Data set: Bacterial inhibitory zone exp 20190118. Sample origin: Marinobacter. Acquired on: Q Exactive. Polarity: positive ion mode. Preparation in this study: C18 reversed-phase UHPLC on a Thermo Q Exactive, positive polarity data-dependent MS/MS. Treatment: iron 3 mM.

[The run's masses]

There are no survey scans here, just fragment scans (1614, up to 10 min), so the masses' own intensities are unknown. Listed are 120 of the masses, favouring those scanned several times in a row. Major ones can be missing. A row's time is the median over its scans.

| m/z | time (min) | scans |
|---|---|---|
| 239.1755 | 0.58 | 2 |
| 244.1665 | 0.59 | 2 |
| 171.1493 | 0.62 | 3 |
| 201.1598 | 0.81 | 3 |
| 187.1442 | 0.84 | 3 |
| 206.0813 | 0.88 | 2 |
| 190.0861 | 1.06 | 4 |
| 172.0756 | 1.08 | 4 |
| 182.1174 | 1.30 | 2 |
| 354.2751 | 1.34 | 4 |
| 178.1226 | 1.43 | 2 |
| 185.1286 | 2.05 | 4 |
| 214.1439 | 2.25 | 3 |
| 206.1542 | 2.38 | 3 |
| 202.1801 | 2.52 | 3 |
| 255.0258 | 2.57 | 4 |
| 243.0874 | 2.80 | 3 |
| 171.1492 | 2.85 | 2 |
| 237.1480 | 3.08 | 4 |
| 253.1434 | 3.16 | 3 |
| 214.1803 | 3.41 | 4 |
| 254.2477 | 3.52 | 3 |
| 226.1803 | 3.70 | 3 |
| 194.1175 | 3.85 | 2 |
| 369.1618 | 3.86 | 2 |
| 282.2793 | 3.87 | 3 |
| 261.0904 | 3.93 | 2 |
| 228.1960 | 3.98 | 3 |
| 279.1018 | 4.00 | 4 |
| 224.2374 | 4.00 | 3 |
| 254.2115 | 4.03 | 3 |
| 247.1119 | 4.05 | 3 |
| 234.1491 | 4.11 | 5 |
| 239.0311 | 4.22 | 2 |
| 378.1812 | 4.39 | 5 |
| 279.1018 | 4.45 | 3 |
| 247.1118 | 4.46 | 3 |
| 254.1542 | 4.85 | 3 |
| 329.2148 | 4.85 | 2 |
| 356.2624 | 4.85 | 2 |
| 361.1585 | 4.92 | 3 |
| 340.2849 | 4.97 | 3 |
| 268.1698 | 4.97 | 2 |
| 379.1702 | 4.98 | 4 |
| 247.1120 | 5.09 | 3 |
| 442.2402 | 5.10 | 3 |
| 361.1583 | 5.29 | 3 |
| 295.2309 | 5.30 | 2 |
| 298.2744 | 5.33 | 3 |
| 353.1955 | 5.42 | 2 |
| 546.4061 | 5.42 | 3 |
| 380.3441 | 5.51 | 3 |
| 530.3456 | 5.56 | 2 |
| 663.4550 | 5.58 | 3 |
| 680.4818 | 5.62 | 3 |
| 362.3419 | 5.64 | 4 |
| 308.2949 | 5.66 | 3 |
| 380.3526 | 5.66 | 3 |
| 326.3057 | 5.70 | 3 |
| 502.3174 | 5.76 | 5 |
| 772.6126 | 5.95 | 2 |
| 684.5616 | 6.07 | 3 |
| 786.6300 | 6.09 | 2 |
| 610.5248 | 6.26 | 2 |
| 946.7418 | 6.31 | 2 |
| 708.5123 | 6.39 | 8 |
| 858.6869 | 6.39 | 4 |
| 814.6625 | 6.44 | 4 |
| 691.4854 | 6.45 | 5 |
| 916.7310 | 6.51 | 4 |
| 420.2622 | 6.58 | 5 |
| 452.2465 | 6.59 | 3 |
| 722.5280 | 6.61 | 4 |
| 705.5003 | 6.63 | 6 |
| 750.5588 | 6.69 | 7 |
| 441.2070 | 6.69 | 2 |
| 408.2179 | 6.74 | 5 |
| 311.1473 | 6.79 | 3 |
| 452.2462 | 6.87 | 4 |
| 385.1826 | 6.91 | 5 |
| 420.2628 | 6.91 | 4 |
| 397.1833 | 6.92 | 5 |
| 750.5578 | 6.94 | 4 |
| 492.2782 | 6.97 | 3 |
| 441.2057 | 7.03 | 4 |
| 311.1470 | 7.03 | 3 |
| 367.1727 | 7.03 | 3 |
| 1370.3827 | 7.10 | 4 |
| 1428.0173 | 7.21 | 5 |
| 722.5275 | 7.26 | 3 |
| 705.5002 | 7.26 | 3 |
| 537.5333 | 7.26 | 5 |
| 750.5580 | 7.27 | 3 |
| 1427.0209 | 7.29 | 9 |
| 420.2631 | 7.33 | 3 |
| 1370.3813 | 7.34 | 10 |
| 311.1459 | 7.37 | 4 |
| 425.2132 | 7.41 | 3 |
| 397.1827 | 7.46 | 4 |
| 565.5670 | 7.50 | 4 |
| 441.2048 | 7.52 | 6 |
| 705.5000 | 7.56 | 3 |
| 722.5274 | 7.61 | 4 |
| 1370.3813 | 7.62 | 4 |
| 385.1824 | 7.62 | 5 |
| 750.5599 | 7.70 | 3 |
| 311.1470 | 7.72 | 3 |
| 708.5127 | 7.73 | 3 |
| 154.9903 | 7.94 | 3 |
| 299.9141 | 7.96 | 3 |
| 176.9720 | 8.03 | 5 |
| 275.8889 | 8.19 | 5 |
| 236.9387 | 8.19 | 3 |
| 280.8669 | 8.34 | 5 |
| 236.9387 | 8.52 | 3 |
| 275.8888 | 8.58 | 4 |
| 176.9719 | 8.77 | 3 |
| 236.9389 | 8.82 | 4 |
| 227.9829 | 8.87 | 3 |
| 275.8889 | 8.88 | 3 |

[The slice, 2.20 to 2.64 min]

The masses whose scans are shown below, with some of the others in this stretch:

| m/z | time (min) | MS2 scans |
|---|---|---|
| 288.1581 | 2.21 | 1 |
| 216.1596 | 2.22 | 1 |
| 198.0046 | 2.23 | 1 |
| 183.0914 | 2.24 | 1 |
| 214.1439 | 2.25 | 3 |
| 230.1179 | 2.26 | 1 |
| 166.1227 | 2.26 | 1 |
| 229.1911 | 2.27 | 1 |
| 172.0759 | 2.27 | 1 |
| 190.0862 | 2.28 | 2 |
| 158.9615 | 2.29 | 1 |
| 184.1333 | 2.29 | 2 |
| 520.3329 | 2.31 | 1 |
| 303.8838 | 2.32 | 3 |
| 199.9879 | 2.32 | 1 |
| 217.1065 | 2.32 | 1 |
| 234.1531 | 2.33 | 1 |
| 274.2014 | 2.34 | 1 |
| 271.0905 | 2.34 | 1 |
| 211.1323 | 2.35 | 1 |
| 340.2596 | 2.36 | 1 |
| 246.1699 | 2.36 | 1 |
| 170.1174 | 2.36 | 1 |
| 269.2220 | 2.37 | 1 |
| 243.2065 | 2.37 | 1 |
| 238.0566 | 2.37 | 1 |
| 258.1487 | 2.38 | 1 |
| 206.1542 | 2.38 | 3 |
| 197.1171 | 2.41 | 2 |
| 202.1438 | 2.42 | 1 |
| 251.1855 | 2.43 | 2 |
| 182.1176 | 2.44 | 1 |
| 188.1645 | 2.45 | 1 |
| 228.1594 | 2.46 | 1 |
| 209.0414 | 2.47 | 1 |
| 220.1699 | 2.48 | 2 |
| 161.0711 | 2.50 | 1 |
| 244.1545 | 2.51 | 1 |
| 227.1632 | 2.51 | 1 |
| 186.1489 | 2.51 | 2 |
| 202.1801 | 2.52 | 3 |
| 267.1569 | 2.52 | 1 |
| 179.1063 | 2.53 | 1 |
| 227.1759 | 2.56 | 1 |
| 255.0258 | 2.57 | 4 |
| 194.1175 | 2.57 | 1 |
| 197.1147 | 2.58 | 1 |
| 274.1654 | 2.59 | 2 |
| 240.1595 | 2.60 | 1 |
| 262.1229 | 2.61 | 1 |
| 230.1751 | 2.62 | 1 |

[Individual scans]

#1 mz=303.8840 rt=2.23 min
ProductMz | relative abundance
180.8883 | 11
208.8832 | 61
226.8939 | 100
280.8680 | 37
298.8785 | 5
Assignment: Reads as inorganic or metal-containing ion. Estimated probability 0.80.

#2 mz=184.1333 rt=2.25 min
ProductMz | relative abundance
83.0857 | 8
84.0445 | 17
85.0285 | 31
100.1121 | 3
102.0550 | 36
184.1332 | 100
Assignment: Composition C10H18NO2+; not identified further. Estimated probability 1.00.
Fragment ions: 184.1332 C10H18NO2+ (precursor); 102.0550 C4H8NO2+ (C6H10 lost); 100.1121 C6H14N+ (C4H4O2 lost); 85.0285 C4H5O2+ (C6H13N lost); 84.0445 C4H6NO+; 83.0857 C6H11+

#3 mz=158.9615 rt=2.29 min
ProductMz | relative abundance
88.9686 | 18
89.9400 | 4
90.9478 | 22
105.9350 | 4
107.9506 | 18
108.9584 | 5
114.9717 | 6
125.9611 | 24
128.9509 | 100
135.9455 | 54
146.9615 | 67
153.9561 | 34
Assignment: Reads as salt cluster ion. Estimated probability 0.80.

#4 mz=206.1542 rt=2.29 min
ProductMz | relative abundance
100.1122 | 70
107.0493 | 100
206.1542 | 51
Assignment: Likely formula C13H19NO ([M+H]+, ion C13H20NO+). Estimated probability 0.98.
Fragment ions: 206.1542 C13H20NO+ (precursor); 107.0493 C7H7O+ (C6H13N lost); 100.1122 C6H14N+
Ranked candidates for C13H19NO [M+H]+: 2-[(cyclohexylamino)methyl]phenol, Oc1ccccc1CNC1CCCCC1 0.46; other 0.54

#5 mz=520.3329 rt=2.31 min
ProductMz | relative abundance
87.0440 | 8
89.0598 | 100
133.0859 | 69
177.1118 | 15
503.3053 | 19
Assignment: C22H46O12, seen as [M+NH4]+. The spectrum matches undecaethylene glycol, OCCOCCOCCOCCOCCOCCOCCOCCOCCOCCOCCO (MSI level 2). A positional isomer or stereoisomer could give the same spectrum.
Fragment ions: 503.3053 C22H47O12+ (NH3 lost); 177.1118 C8H17O4+; 133.0859 C6H13O3+; 89.0598 C4H9O2+; 87.0440 C4H7O2+

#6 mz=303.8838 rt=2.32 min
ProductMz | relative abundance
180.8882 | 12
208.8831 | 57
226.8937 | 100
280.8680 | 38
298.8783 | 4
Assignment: Reads as inorganic or metal-containing ion. Estimated probability 0.80.

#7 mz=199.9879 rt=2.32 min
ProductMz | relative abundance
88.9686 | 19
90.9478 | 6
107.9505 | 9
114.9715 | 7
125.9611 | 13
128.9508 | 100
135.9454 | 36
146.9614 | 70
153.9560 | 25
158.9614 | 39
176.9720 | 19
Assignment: Reads as inorganic or metal-containing ion. Estimated probability 0.80.

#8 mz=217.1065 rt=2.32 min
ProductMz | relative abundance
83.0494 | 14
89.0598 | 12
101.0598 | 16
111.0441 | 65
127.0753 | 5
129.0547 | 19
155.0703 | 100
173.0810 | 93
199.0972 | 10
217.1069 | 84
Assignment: Composition C10H17O5+; not identified further. Estimated probability 0.99.
Fragment ions: 217.1069 C10H17O5+ (precursor); 199.0972 C10H15O4+ (H2O lost); 173.0810 C8H13O4+ (C2H4O lost); 155.0703 C8H11O3+ (C2H6O2 lost); 129.0547 C6H9O3+ (C4H8O2 lost); 127.0753 C7H11O2+ (C3H6O3 lost); 111.0441 C6H7O2+; 101.0598 C5H9O2+; 89.0598 C4H9O2+; 83.0494 C5H7O+

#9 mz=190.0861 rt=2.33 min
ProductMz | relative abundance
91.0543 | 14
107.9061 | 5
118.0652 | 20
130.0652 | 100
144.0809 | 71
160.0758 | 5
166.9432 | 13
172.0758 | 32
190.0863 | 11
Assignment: Likely formula C11H11NO2 ([M+H]+, ion C11H12NO2+). Estimated probability 0.90. Class: Indoles and derivatives.
Fragment ions: 190.0863 C11H12NO2+ (precursor); 172.0758 C11H10NO+ (H2O lost); 160.0758 C10H10NO+ (CH2O lost); 144.0809 C10H10N+ (CH2O2 lost); 130.0652 C9H8N+ (C2H4O2 lost); 118.0652 C8H8N+ (C3H4O2 lost); 91.0543 C7H7+ (C4H5NO2 lost)
Ranked candidates for C11H11NO2 [M+H]+: 2-hydroxy-3-(1H-indol-3-yl)propanal, O=CC(O)Cc1c[nH]c2ccccc12 0.25; 2-hydroxy-3-(1H-indol-2-yl)propanal, O=CC(O)Cc1cc2ccccc2[nH]1 0.05; other 0.70

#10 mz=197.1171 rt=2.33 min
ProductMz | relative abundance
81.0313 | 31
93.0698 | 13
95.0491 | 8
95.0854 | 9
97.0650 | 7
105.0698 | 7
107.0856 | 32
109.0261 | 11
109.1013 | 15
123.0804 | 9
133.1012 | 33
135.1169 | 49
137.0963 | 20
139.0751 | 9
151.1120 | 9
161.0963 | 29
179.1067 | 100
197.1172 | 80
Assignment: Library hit: Loliolide; C11H16O3; [M+H]+; CC1(C)CC(O)CC2(C)OC(=O)C=C12.
Fragment ions: 197.1172 C11H17O3+ (precursor); 179.1067 C11H15O2+ (H2O lost); 161.0963 C11H13O+ (2 H2O lost); 151.1120 C10H15O+ (CH2O2 lost); 137.0963 C9H13O+ (C2H4O2 lost); 135.1169 C10H15+ (CH2O3 lost); 133.1012 C10H13+ (CH2O2 + H2O lost); 109.1013 C8H13+ (C3H4O3 lost); 107.0856 C8H11+ (C3H6O3 lost); 105.0698 C8H9+ (C3H8O3 lost); 95.0854 C7H11+; 95.0491 C6H7O+; 93.0698 C7H9+

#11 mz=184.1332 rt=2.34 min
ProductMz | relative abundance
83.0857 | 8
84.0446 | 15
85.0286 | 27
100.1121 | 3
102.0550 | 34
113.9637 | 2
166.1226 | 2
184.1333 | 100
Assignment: Composition C10H18NO2+; not identified further. Estimated probability 1.00.
Fragment ions: 184.1333 C10H18NO2+ (precursor); 166.1226 C10H16NO+ (H2O lost); 102.0550 C4H8NO2+ (C6H10 lost); 100.1121 C6H14N+ (C4H4O2 lost); 85.0286 C4H5O2+ (C6H13N lost); 84.0446 C4H6NO+; 83.0857 C6H11+

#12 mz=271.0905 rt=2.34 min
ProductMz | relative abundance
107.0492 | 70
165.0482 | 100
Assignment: Likely formula C15H14N2OS ([M+H]+, ion C15H15N2OS+). Estimated probability 0.97.
Fragment ions: 165.0482 C8H9N2S+; 107.0492 C7H7O+

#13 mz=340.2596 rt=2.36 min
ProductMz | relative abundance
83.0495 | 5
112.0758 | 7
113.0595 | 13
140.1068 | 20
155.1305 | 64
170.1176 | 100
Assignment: Best ion formula, uncertain: C18H34N3O3+. Estimated probability 0.69.
Fragment ions: 170.1176 C9H16NO2+; 140.1068 C8H14NO+; 113.0595 C6H9O2+; 112.0758 C6H10NO+; 83.0495 C5H7O+

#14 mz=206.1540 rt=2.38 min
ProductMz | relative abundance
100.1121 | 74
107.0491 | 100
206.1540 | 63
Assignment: Likely formula C13H19NO ([M+H]+, ion C13H20NO+). Estimated probability 0.98.
Fragment ions: 206.1540 C13H20NO+ (precursor); 107.0491 C7H7O+ (C6H13N lost); 100.1121 C6H14N+
Ranked candidates for C13H19NO [M+H]+: 2-[(cyclohexylamino)methyl]phenol, Oc1ccccc1CNC1CCCCC1 0.46; other 0.54

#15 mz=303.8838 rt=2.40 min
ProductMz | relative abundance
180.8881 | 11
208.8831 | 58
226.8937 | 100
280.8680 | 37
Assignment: Reads as inorganic or metal-containing ion. Estimated probability 0.80.

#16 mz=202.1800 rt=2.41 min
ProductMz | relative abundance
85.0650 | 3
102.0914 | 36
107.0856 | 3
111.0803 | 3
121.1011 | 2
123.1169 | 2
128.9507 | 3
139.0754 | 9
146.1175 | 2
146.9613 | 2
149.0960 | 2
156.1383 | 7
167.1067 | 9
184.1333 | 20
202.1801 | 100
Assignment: Composition C11H24NO2+; not identified further. Estimated probability 1.00.
Fragment ions: 202.1801 C11H24NO2+ (precursor); 156.1383 C9H18NO+ (C2H6O lost); 123.1169 C9H15+; 121.1011 C9H13+; 111.0803 C7H11O+; 107.0856 C8H11+; 85.0650 C5H9O+

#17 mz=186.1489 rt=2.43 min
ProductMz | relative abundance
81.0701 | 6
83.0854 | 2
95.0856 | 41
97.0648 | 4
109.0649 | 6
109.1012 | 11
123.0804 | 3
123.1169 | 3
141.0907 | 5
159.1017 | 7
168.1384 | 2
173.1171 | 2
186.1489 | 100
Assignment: Composition C10H20NO2+; not identified further. Estimated probability 1.00.
Fragment ions: 186.1489 C10H20NO2+ (precursor); 168.1384 C10H18NO+ (H2O lost); 141.0907 C8H13O2+ (C2H7N lost); 123.1169 C9H15+ (CH5NO2 lost); 109.1012 C8H13+ (C2H7NO2 lost); 109.0649 C7H9O+; 97.0648 C6H9O+ (C4H11NO lost); 95.0856 C7H11+ (C3H9NO2 lost); 83.0854 C6H11+; 81.0701 C6H9+

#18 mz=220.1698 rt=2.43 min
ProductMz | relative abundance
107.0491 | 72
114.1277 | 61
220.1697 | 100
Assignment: [M+H]+ of C14H21NO; best candidate, uncertain: 2-[[cyclohexyl(methyl)amino]methyl]phenol, CN(Cc1ccccc1O)C1CCCCC1. Estimated probability 0.60. Class: Benzene and substituted derivatives.
Fragment ions: 220.1697 C14H22NO+ (precursor); 114.1277 C7H16N+; 107.0491 C7H7O+
Ranked candidates for C14H21NO [M+H]+: 2-[[cyclohexyl(methyl)amino]methyl]phenol, CN(Cc1ccccc1O)C1CCCCC1 0.60; other 0.40

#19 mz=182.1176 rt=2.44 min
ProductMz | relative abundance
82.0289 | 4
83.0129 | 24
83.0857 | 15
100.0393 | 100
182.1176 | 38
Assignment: Likely formula C10H15NO2 ([M+H]+, ion C10H16NO2+). Estimated probability 0.93.
Fragment ions: 182.1176 C10H16NO2+ (precursor); 100.0393 C4H6NO2+ (C6H10 lost); 83.0857 C6H11+ (C4H5NO2 lost); 83.0129 C4H3O2+ (C6H13N lost); 82.0289 C4H4NO+
Ranked candidates for C10H15NO2 [M+H]+: O=CC=CC(=O)NC1CCCCC1 (in silico) 0.14; other 0.86

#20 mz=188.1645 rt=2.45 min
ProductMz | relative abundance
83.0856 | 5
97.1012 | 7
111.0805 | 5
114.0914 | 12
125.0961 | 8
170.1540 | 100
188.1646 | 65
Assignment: Likely formula C10H21NO2 ([M+H]+, ion C10H22NO2+). Estimated probability 0.82.
Fragment ions: 188.1646 C10H22NO2+ (precursor); 170.1540 C10H20NO+ (H2O lost); 125.0961 C8H13O+; 114.0914 C6H12NO+ (C4H10O lost); 111.0805 C7H11O+; 97.1012 C7H13+ (C3H9NO2 lost); 83.0856 C6H11+

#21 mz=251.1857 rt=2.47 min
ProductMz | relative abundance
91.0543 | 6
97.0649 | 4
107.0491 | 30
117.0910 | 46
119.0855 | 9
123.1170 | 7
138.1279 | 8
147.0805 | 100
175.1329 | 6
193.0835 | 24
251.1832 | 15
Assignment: Composition C12H27O5+; not identified further. A better scan would help confirm this.

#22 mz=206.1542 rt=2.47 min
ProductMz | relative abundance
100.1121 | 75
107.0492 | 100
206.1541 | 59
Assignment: Likely formula C13H19NO ([M+H]+, ion C13H20NO+). Estimated probability 0.98.
Fragment ions: 206.1541 C13H20NO+ (precursor); 107.0492 C7H7O+ (C6H13N lost); 100.1121 C6H14N+
Ranked candidates for C13H19NO [M+H]+: 2-[(cyclohexylamino)methyl]phenol, Oc1ccccc1CNC1CCCCC1 0.46; other 0.54

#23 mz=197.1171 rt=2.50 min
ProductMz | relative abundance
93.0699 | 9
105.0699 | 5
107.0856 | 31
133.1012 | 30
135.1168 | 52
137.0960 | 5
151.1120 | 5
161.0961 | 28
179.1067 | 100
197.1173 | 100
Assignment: [M+H]+, C11H16O3, CC1(C)CC(O)CC2(C)OC(=O)C=C12, Loliolide [level 2] Stereochemistry is not determined.
Fragment ions: 197.1173 C11H17O3+ (precursor); 179.1067 C11H15O2+ (H2O lost); 161.0961 C11H13O+ (2 H2O lost); 151.1120 C10H15O+ (CH2O2 lost); 137.0960 C9H13O+ (C2H4O2 lost); 135.1168 C10H15+ (CH2O3 lost); 133.1012 C10H13+ (CH2O2 + H2O lost); 107.0856 C8H11+ (C3H6O3 lost); 105.0699 C8H9+ (C3H8O3 lost); 93.0699 C7H9+

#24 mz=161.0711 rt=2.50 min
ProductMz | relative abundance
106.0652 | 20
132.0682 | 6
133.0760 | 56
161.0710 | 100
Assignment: Likely formula C9H8N2O ([M+H]+, ion C9H9N2O+). Estimated probability 1.00.
Fragment ions: 161.0710 C9H9N2O+ (precursor); 133.0760 C8H9N2+ (CO lost); 132.0682 C8H8N2+•; 106.0652 C7H8N+ (C2HNO lost)
Ranked candidates for C9H8N2O [M+H]+: N-(1H-indol-3-yl)formamide, O=CNc1c[nH]c2ccccc12 0.20; 4-(1,3-oxazol-5-yl)aniline, Nc1ccc(-c2cnco2)cc1 0.04; other 0.76

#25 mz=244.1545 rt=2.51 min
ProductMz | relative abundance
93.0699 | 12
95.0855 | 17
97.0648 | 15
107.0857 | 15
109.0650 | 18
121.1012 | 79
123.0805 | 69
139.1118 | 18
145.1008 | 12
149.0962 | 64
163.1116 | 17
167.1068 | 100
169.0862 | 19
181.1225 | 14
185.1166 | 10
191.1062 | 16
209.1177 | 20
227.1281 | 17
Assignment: Composition C12H22NO4+; not identified further. Estimated probability 1.00.
Fragment ions: 227.1281 C12H19O4+ (NH3 lost); 209.1177 C12H17O3+ (H2O + NH3 lost); 191.1062 C12H15O2+ (2 H2O + NH3 lost); 185.1166 C10H17O3+ (C2H5NO lost); 181.1225 C11H17O2+ (CH5NO2 lost); 169.0862 C9H13O3+ (C3H9NO lost); 167.1068 C10H15O2+ (C2H7NO2 lost); 163.1116 C11H15O+; 149.0962 C10H13O+; 145.1008 C11H13+; 139.1118 C9H15O+; 121.1012 C9H13+; 109.0650 C7H9O+; 107.0857 C8H11+; 97.0648 C6H9O+; 95.0855 C7H11+; 93.0699 C7H9+

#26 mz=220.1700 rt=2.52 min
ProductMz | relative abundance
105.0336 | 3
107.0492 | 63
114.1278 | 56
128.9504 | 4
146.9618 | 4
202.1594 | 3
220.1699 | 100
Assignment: Composition C14H22NO+; not identified further. Estimated probability 1.00.
Fragment ions: 220.1699 C14H22NO+ (precursor); 202.1594 C14H20N+ (H2O lost); 114.1278 C7H16N+; 107.0492 C7H7O+; 105.0336 C7H5O+

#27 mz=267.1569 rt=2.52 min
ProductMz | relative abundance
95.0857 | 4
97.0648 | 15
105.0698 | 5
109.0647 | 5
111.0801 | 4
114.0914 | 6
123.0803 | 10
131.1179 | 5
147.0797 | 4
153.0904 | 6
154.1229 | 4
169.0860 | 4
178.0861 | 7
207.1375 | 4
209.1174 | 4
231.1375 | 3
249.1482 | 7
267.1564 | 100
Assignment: Best ion formula, uncertain: C13H24NaO4+. Estimated probability 0.50.
Fragment ions: 267.1564 C13H24NaO4+ (precursor); 207.1375 C13H19O2+; 169.0860 C9H13O3+; 153.0904 C9H13O2+; 147.0797 C10H11O+; 111.0801 C7H11O+; 109.0647 C7H9O+; 105.0698 C8H9+; 97.0648 C6H9O+; 95.0857 C7H11+
Ranked candidates for C13H24O4 [M+Na]+: Diethyl azelate, CCOC(=O)CCCCCCCC(=O)OCC 0.12; other 0.88

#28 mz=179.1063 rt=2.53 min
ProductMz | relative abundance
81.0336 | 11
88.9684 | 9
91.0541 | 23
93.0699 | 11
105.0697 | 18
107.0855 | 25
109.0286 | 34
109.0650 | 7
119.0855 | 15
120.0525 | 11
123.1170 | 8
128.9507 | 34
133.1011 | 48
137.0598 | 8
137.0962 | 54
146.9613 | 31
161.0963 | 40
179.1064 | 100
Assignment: Composition C11H15O2+; not identified further. Possibly formed in the source. Estimated probability 1.00.
Fragment ions: 179.1064 C11H15O2+ (precursor); 161.0963 C11H13O+ (H2O lost); 137.0962 C9H13O+ (C2H2O lost); 137.0598 C8H9O2+ (C3H6 lost); 133.1011 C10H13+ (CH2O2 lost); 123.1170 C9H15+ (C2O2 lost); 119.0855 C9H11+ (C2H4O2 lost); 109.0650 C7H9O+ (C4H6O lost); 109.0286 C6H5O2+ (C5H10 lost); 107.0855 C8H11+ (C3H4O2 lost); 105.0697 C8H9+ (C3H6O2 lost); 93.0699 C7H9+ (C4H6O2 lost); 91.0541 C7H7+ (C4H8O2 lost); 81.0336 C5H5O+ (C6H10O lost)

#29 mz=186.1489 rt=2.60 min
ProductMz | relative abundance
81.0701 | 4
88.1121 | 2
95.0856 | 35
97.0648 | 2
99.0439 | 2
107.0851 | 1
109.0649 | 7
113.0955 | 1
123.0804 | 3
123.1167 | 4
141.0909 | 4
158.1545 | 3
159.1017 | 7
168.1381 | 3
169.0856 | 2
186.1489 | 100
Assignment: Composition C10H20NO2+; not identified further. Estimated probability 1.00.
Fragment ions: 186.1489 C10H20NO2+ (precursor); 168.1381 C10H18NO+ (H2O lost); 158.1545 C9H20NO+ (CO lost); 141.0909 C8H13O2+ (C2H7N lost); 123.1167 C9H15+ (CH5NO2 lost); 113.0955 C7H13O+ (C3H7NO lost); 109.0649 C7H9O+; 107.0851 C8H11+; 99.0439 C5H7O2+ (C5H13N lost); 97.0648 C6H9O+ (C4H11NO lost); 95.0856 C7H11+ (C3H9NO2 lost); 88.1121 C5H14N+ (C5H6O2 lost); 81.0701 C6H9+

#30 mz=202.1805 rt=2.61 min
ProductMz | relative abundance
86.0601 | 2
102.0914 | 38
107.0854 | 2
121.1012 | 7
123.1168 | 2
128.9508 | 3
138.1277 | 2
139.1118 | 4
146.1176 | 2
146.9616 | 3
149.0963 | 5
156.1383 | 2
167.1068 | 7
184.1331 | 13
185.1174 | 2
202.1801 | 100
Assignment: [M+H]+ of C11H23NO2; a weak lead is 4-Hydroxy-1-(2-hydroxyethyl)-2,2,6,6-tetramethylpiperidine, CC1(C)CC(O)CC(C)(C)N1CCO or something close to it. Estimated probability 0.61.
Fragment ions: 202.1801 C11H24NO2+ (precursor); 156.1383 C9H18NO+ (C2H6O lost); 146.1176 C7H16NO2+ (C4H8 lost); 139.1118 C9H15O+; 138.1277 C9H16N+; 123.1168 C9H15+; 121.1012 C9H13+; 107.0854 C8H11+; 102.0914 C5H12NO+; 86.0601 C4H8NO+
Ranked candidates for C11H23NO2 [M+H]+: 4-Hydroxy-1-(2-hydroxyethyl)-2,2,6,6-tetramethylpiperidine, CC1(C)CC(O)CC(C)(C)N1CCO 0.43; other 0.57

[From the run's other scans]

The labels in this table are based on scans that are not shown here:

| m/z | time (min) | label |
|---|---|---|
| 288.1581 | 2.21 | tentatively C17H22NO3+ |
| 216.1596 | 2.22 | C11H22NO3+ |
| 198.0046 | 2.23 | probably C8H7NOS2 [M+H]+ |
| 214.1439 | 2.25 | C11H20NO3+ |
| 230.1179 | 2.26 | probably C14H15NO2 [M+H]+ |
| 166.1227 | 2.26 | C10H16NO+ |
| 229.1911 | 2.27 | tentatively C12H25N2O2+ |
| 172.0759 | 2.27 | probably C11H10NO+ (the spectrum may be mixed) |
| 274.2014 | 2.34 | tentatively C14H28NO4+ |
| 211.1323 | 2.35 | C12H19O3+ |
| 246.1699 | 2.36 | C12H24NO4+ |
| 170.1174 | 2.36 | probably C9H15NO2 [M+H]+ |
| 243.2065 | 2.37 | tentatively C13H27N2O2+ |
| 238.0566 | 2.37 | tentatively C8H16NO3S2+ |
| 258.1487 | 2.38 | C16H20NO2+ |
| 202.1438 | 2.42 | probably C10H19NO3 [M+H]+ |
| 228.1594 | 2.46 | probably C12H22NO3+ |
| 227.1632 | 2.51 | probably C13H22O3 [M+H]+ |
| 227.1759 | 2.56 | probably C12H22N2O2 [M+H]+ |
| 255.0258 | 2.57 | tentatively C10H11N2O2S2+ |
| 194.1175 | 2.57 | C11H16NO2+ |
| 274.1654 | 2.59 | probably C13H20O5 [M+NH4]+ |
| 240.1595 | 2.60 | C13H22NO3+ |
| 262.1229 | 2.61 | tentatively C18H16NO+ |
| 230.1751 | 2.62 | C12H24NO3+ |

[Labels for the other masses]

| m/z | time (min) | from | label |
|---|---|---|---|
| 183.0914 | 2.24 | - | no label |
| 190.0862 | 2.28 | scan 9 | probably C11H11NO2 [M+H]+ |
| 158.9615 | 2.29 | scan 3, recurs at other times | probably a salt cluster ion (perhaps background, or a peak's tail) |
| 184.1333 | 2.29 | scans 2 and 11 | C10H18NO2+ |
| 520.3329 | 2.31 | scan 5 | putatively undecaethylene glycol, C22H46O12 [M+NH4]+, usually a lab contaminant |
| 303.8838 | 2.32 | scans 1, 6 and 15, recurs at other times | probably an inorganic or metal-containing ion (perhaps background, or a peak's tail) |
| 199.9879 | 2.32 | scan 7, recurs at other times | probably an inorganic or metal-containing ion (perhaps background, or a peak's tail) |
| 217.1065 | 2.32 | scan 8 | C10H17O5+ |
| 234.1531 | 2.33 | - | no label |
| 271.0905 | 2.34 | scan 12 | probably C15H14N2OS [M+H]+ |
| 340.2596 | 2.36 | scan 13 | tentatively C18H34N3O3+ |
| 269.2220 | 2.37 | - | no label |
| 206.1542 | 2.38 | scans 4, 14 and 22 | probably C13H19NO [M+H]+ |
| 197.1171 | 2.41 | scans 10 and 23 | putatively Loliolide, C11H16O3 [M+H]+ |
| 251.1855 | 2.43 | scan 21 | probably C12H27O5+ |
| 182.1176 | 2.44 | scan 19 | probably C10H15NO2 [M+H]+ |
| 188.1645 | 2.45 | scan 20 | probably C10H21NO2 [M+H]+ |
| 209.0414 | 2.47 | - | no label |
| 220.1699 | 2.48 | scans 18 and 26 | tentatively 2-[[cyclohexyl(methyl)amino]methyl]phenol, C14H21NO [M+H]+ |
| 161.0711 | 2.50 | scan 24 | probably C9H8N2O [M+H]+ |
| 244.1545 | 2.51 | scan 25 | C12H22NO4+ |
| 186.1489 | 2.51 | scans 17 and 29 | C10H20NO2+ |
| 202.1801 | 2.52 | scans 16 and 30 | tentatively 4-Hydroxy-1-(2-hydroxyethyl)-2,2,6,6-tetramethylpiperidine or an isomer, C11H23NO2 [M+H]+, usually a lab contaminant |
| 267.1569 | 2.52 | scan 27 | tentatively C13H24NaO4+ |
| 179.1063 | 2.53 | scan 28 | C11H15O2+ |
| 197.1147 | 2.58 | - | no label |